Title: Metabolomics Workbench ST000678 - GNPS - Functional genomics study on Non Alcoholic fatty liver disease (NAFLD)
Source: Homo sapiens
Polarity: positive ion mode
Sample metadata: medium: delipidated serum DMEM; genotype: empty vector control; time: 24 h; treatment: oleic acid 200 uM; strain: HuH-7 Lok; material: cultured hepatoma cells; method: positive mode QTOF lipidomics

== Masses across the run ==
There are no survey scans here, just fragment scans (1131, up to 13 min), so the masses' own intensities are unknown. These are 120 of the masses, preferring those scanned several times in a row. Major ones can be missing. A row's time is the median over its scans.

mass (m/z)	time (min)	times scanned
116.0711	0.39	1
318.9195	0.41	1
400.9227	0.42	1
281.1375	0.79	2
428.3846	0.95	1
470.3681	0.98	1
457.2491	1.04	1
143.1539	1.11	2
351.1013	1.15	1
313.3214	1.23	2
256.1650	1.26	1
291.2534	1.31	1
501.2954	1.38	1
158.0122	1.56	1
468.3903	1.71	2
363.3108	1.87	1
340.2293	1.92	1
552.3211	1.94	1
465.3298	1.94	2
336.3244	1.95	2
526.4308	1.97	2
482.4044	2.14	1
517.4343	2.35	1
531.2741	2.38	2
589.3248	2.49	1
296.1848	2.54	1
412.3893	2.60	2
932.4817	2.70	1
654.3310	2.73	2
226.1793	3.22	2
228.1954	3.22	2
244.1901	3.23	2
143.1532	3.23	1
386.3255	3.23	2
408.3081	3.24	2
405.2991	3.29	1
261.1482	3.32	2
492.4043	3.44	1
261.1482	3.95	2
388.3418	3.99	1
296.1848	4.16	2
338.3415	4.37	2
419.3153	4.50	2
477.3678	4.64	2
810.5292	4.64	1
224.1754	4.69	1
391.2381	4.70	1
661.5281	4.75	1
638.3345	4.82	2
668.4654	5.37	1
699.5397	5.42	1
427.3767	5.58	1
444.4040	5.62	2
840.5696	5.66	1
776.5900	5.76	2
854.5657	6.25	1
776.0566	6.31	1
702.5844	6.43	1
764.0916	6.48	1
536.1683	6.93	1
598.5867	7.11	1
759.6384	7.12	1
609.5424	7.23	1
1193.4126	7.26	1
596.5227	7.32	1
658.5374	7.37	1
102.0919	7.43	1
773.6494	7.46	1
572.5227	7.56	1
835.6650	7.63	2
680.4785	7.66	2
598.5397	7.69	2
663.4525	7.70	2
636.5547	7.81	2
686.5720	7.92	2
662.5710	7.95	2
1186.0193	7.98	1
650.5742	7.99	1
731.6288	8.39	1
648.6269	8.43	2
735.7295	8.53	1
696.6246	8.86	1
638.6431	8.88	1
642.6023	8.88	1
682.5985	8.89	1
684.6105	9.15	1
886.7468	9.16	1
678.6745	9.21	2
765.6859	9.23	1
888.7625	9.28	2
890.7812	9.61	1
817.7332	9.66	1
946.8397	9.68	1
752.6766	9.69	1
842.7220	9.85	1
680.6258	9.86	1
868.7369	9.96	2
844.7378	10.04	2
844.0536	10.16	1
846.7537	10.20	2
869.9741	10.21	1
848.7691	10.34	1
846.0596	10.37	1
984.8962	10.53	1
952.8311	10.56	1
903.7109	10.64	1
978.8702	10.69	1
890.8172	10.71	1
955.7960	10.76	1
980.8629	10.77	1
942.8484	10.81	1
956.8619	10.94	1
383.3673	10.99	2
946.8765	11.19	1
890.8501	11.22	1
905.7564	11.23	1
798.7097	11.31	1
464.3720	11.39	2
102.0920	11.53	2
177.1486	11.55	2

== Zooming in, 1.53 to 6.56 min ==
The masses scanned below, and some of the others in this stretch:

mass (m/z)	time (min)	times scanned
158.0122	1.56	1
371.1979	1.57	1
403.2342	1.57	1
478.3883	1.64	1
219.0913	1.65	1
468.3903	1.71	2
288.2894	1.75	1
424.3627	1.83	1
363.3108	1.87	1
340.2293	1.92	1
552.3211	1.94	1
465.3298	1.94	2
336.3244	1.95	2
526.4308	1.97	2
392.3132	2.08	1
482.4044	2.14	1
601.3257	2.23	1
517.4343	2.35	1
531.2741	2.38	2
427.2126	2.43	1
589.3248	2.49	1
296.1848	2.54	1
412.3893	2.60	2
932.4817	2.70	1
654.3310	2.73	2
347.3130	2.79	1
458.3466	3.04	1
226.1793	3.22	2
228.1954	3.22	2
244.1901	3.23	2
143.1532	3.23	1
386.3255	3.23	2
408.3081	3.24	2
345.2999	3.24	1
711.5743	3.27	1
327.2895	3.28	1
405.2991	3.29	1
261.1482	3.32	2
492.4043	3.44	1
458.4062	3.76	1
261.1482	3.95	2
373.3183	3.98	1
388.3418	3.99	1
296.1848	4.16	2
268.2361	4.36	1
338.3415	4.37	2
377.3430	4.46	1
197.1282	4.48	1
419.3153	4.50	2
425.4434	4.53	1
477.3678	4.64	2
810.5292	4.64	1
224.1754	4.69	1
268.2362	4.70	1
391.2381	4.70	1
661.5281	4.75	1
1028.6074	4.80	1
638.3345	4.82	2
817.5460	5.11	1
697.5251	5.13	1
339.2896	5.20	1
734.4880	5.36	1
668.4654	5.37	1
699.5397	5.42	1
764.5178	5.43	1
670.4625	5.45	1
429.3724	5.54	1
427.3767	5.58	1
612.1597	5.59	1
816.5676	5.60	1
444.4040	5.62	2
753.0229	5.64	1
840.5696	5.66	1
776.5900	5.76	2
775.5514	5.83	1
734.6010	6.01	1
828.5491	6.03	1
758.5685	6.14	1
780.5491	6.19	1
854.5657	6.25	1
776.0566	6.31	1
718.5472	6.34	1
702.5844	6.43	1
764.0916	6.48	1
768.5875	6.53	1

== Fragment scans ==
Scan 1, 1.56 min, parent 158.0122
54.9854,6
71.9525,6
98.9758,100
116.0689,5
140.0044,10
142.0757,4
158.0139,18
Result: Reads as inorganic or metal-containing ion.

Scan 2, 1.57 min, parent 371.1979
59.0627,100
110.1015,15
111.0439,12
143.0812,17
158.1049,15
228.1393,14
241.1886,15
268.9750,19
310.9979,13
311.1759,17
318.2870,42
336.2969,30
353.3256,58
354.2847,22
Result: Neutral losses: C2H4O2 to 311.1759. Low-mass fragments fit 143.0812 C6H11N2O2+, 111.0439 C6H7O2+.

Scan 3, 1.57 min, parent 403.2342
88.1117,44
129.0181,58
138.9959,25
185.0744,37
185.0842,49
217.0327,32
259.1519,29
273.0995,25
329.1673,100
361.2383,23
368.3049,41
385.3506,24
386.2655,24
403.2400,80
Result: Low-mass fragments fit 88.1117 C5H14N+.

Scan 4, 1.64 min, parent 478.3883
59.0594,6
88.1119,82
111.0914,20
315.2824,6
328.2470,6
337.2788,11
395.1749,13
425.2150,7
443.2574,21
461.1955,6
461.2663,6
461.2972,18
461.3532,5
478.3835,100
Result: Low-mass fragments fit 111.0914 C6H11N2+, 88.1119 C5H14N+, 59.0594 C2H7N2+.

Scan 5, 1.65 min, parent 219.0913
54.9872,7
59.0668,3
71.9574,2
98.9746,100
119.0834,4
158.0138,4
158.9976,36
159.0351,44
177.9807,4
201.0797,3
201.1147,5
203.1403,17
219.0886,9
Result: Reads as metal adduct ion.

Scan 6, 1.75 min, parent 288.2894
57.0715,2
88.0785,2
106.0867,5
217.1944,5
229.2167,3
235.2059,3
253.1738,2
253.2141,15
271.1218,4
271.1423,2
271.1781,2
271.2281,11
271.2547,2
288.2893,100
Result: Ion formula probably C17H38NO2+.

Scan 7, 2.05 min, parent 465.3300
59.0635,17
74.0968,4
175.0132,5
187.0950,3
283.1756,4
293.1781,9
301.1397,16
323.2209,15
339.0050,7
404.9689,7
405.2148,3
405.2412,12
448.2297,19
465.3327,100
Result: Low-mass fragments fit 74.0968 C4H12N+.

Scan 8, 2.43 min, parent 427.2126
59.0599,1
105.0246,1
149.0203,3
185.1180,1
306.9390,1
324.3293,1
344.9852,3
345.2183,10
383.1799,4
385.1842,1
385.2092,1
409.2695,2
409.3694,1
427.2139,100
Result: Low-mass fragments fit 59.0599 C2H7N2+.

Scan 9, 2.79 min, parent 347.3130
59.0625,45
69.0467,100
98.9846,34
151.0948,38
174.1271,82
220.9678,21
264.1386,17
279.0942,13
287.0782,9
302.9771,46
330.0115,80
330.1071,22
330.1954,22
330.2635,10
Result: Unknown.

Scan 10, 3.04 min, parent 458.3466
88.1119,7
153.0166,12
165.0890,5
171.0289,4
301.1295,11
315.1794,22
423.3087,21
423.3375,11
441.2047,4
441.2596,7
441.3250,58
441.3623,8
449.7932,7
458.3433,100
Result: Neutral losses: H2O + NH3 to 423.3087. Low-mass fragments fit 88.1119 C5H14N+.

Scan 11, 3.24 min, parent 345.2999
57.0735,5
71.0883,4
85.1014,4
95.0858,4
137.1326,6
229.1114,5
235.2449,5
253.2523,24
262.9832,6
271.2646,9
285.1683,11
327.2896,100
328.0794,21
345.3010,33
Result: Tentatively the lipid MG 17:0 (C20H40O4, [M+H]+). A better scan would help confirm this.
Annotated peaks: 85.1014 C6H13+ | 95.0858 C7H11+ | 137.1326 C10H17+ | 253.2523 C17H33O+ (loss of C3H8O3) | 327.2896 C20H39O3+ (loss of H2O) | 345.3010 precursor

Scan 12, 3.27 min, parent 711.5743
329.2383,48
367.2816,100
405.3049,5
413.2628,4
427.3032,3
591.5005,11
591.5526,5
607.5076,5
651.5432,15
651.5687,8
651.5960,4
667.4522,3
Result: Elutes with scan 11, and the two masses fit one molecule, C20H40O4, as [M+H]+ there and [2M+Na]+ here. So this ion is probably C40H80NaO8+.

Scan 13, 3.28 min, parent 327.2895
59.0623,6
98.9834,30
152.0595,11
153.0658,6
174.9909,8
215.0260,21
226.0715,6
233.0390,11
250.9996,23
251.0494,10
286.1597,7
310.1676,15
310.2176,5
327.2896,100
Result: Ion formula probably C20H39O3+. Another ion of the same compound would help confirm this.

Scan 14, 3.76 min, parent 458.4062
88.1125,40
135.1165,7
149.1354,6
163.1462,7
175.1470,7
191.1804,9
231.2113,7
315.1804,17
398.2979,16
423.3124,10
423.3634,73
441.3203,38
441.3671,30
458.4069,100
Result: Low-mass fragments fit 135.1165 C10H15+, 88.1125 C5H14N+.

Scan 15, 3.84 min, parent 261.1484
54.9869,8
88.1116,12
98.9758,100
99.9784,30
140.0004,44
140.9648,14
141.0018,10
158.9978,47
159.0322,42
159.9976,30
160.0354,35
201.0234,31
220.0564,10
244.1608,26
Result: Low-mass fragments fit 88.1116 C5H14N+.

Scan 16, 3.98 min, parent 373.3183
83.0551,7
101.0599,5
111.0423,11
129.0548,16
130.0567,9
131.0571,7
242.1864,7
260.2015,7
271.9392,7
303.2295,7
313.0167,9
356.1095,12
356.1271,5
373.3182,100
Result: Low-mass fragments fit 129.0548 C6H9O3+, 101.0599 C5H9O2+.

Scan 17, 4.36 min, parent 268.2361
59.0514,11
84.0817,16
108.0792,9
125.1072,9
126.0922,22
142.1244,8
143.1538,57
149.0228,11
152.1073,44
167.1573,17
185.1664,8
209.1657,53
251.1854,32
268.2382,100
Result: Low-mass fragments fit 143.1538 C8H19N2+.

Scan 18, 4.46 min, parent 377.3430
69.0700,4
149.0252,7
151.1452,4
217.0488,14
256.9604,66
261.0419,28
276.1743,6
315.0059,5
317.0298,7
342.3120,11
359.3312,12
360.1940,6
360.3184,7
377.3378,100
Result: Neutral losses: H2O to 359.3312. Low-mass fragments fit 69.0700 C5H9+.

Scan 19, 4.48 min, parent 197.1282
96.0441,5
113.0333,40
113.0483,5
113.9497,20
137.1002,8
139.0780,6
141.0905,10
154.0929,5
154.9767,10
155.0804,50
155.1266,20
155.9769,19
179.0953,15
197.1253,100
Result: Neutral losses: C3H6 to 155.0804.

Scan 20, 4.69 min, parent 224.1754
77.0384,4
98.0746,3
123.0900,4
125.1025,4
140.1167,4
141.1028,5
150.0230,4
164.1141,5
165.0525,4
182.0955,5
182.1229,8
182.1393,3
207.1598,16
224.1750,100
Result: Low-mass fragments fit 141.1028 C7H13N2O+, 77.0384 C6H5+.

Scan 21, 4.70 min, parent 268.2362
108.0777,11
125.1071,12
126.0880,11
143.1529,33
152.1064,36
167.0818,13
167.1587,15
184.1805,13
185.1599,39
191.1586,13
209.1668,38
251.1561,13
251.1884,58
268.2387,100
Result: Low-mass fragments fit 125.1071 C7H13N2+.

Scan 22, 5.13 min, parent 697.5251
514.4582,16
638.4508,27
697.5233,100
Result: Likely formula C37H75N2O6P ([M+Na]+, ion C37H75N2NaO6P+).
Annotated peaks: 638.4508 C34H66NNaO6P+ (loss of C3H9N) | 697.5233 precursor

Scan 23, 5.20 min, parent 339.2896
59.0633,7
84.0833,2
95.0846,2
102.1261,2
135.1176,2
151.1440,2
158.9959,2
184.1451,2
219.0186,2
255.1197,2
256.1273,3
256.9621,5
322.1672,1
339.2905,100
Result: Low-mass fragments fit 95.0846 C7H11+.

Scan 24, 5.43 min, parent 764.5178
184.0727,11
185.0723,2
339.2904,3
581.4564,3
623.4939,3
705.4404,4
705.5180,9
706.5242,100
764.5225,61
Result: Ion formula probably C41H76NNaO8P+. Another ion of the same compound would help confirm this.

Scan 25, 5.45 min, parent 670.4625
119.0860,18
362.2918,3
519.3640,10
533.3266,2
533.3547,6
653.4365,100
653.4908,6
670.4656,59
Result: Likely formula C40H60O7 ([M+NH4]+, ion C40H64NO7+).
Annotated peaks: 119.0860 C9H11+ | 519.3640 C31H51O6+ | 653.4365 C40H61O7+ (loss of NH3) | 670.4656 precursor

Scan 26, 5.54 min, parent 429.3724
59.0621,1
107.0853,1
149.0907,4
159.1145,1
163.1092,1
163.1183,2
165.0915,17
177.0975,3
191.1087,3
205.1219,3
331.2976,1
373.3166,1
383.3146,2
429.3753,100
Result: Low-mass fragments fit 165.0915 C10H13O2+. Ranked ion formulas (unconfirmed): C29H49O2+ 0.42.

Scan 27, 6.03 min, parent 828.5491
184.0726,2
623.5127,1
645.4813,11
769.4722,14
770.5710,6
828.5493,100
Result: Probably PC 38:6, C46H80NO8P, as [M+Na]+.
Annotated peaks: 769.4722 C43H71NaO8P+ (loss of C3H9N) | 828.5493 precursor

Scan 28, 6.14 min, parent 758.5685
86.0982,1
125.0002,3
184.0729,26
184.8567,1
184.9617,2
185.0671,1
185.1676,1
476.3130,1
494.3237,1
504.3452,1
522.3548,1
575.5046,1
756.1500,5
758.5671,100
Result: PC 34:2, C42H80NO8P, [M+H]+; phosphatidylcholine by its class-specific fragments. Sum composition; the individual chains are not resolved.
Annotated peaks: 125.0002 C2H6O4P+ | 184.0729 C5H15NO4P+ | 494.3237 C24H49NO7P+ | 522.3548 C26H53NO7P+ | 758.5671 precursor

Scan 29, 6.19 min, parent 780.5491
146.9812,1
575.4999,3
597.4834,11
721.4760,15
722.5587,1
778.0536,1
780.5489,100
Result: Appears at about the same time as scan 28, and the two masses fit one molecule, C42H80NO8P, as [M+H]+ there and [M+Na]+ here. That would make the ion C42H80NNaO8P+.
Annotated peaks: 146.9812 C2H5NaO4P+ | 721.4760 C39H71NaO8P+ (loss of C3H9N) | 780.5489 precursor

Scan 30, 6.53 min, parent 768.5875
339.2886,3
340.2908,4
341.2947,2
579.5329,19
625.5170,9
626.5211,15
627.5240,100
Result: Ion formula probably C44H83NO7P+.
Annotated peaks: 579.5329 C37H71O4+

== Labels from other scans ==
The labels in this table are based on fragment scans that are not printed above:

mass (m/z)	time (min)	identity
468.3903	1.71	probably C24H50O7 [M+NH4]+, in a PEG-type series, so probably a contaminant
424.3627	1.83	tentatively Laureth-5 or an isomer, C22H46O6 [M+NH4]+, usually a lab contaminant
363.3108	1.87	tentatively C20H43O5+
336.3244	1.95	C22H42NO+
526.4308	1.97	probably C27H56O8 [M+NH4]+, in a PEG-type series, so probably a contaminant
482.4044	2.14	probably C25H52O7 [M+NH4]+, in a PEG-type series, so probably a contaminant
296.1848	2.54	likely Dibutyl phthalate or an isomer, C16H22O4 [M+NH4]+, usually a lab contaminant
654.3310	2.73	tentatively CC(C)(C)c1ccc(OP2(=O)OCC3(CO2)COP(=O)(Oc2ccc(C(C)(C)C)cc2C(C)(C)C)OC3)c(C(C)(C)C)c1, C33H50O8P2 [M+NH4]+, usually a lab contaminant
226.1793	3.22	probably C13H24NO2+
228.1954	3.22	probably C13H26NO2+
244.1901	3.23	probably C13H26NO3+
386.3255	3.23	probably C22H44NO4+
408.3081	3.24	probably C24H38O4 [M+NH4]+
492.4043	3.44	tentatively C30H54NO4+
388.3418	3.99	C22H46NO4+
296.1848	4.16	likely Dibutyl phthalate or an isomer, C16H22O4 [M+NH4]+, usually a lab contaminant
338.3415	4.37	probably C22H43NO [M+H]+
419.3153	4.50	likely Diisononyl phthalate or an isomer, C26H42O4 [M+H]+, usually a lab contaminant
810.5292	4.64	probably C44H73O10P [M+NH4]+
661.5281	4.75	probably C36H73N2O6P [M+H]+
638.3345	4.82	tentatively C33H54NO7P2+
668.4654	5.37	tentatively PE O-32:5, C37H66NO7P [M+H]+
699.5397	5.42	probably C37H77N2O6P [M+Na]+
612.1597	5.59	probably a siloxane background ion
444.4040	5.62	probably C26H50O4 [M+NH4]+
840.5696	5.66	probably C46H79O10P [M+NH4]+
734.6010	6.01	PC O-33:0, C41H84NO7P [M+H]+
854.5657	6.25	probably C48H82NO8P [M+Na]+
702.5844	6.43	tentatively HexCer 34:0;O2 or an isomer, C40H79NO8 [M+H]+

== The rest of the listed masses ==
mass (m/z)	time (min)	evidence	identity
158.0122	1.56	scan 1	probably an inorganic or metal-containing ion
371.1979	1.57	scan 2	unassigned
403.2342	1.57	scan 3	unassigned
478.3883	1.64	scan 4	unassigned
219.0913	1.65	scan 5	probably a metal adduct ion
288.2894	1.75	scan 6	tentatively C17H38NO2+
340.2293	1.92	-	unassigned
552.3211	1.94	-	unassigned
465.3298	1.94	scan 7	unassigned
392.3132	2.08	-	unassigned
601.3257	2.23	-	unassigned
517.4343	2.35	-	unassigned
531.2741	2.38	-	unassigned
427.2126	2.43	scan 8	unassigned
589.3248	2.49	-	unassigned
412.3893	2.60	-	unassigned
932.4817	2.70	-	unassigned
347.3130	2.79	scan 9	unassigned
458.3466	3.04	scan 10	unassigned
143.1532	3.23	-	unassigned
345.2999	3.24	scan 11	tentatively MG 17:0, C20H40O4 [M+H]+
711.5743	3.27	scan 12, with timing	probably [2M+Na]+ of the molecule that gives 345.2999 (tentatively MG 17:0)
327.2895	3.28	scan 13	tentatively C20H39O3+
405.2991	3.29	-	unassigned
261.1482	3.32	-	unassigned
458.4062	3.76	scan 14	unassigned
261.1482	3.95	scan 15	unassigned
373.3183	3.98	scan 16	unassigned
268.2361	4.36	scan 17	unassigned
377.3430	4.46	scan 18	unassigned
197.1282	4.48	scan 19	unassigned
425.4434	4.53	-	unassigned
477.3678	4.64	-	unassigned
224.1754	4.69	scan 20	unassigned
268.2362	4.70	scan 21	unassigned
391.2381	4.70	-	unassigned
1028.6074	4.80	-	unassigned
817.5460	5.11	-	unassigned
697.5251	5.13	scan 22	probably C37H75N2O6P [M+Na]+
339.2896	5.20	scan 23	unassigned
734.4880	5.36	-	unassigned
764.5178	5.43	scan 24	tentatively C41H76NNaO8P+
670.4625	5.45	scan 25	probably C40H60O7 [M+NH4]+
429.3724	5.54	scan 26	unassigned
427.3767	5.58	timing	probably [M+H]+ of the molecule that gives 444.4040 (C26H50O4)
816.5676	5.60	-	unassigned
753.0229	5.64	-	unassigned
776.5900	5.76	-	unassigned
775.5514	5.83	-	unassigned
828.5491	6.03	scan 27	likely PC 38:6, C46H80NO8P [M+Na]+
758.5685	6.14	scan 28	PC 34:2, C42H80NO8P [M+H]+
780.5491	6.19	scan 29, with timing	probably [M+Na]+ of the molecule that gives 758.5685 (PC 34:2)
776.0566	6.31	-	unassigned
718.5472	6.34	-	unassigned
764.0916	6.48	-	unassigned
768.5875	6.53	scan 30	tentatively C44H83NO7P+

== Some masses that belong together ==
- At 3.24 min, 2 masses probably come from one molecule, tentatively MG 17:0 (C20H40O4): 345.2999 [M+H]+ and 711.5743 [2M+Na]+.
- At 5.62 min, 2 masses probably come from one molecule, C26H50O4: 444.4040 [M+NH4]+ and 427.3767 [M+H]+.
- At 6.14 min, 2 masses probably come from one molecule, PC 34:2 (C42H80NO8P): 758.5685 [M+H]+ and 780.5491 [M+Na]+.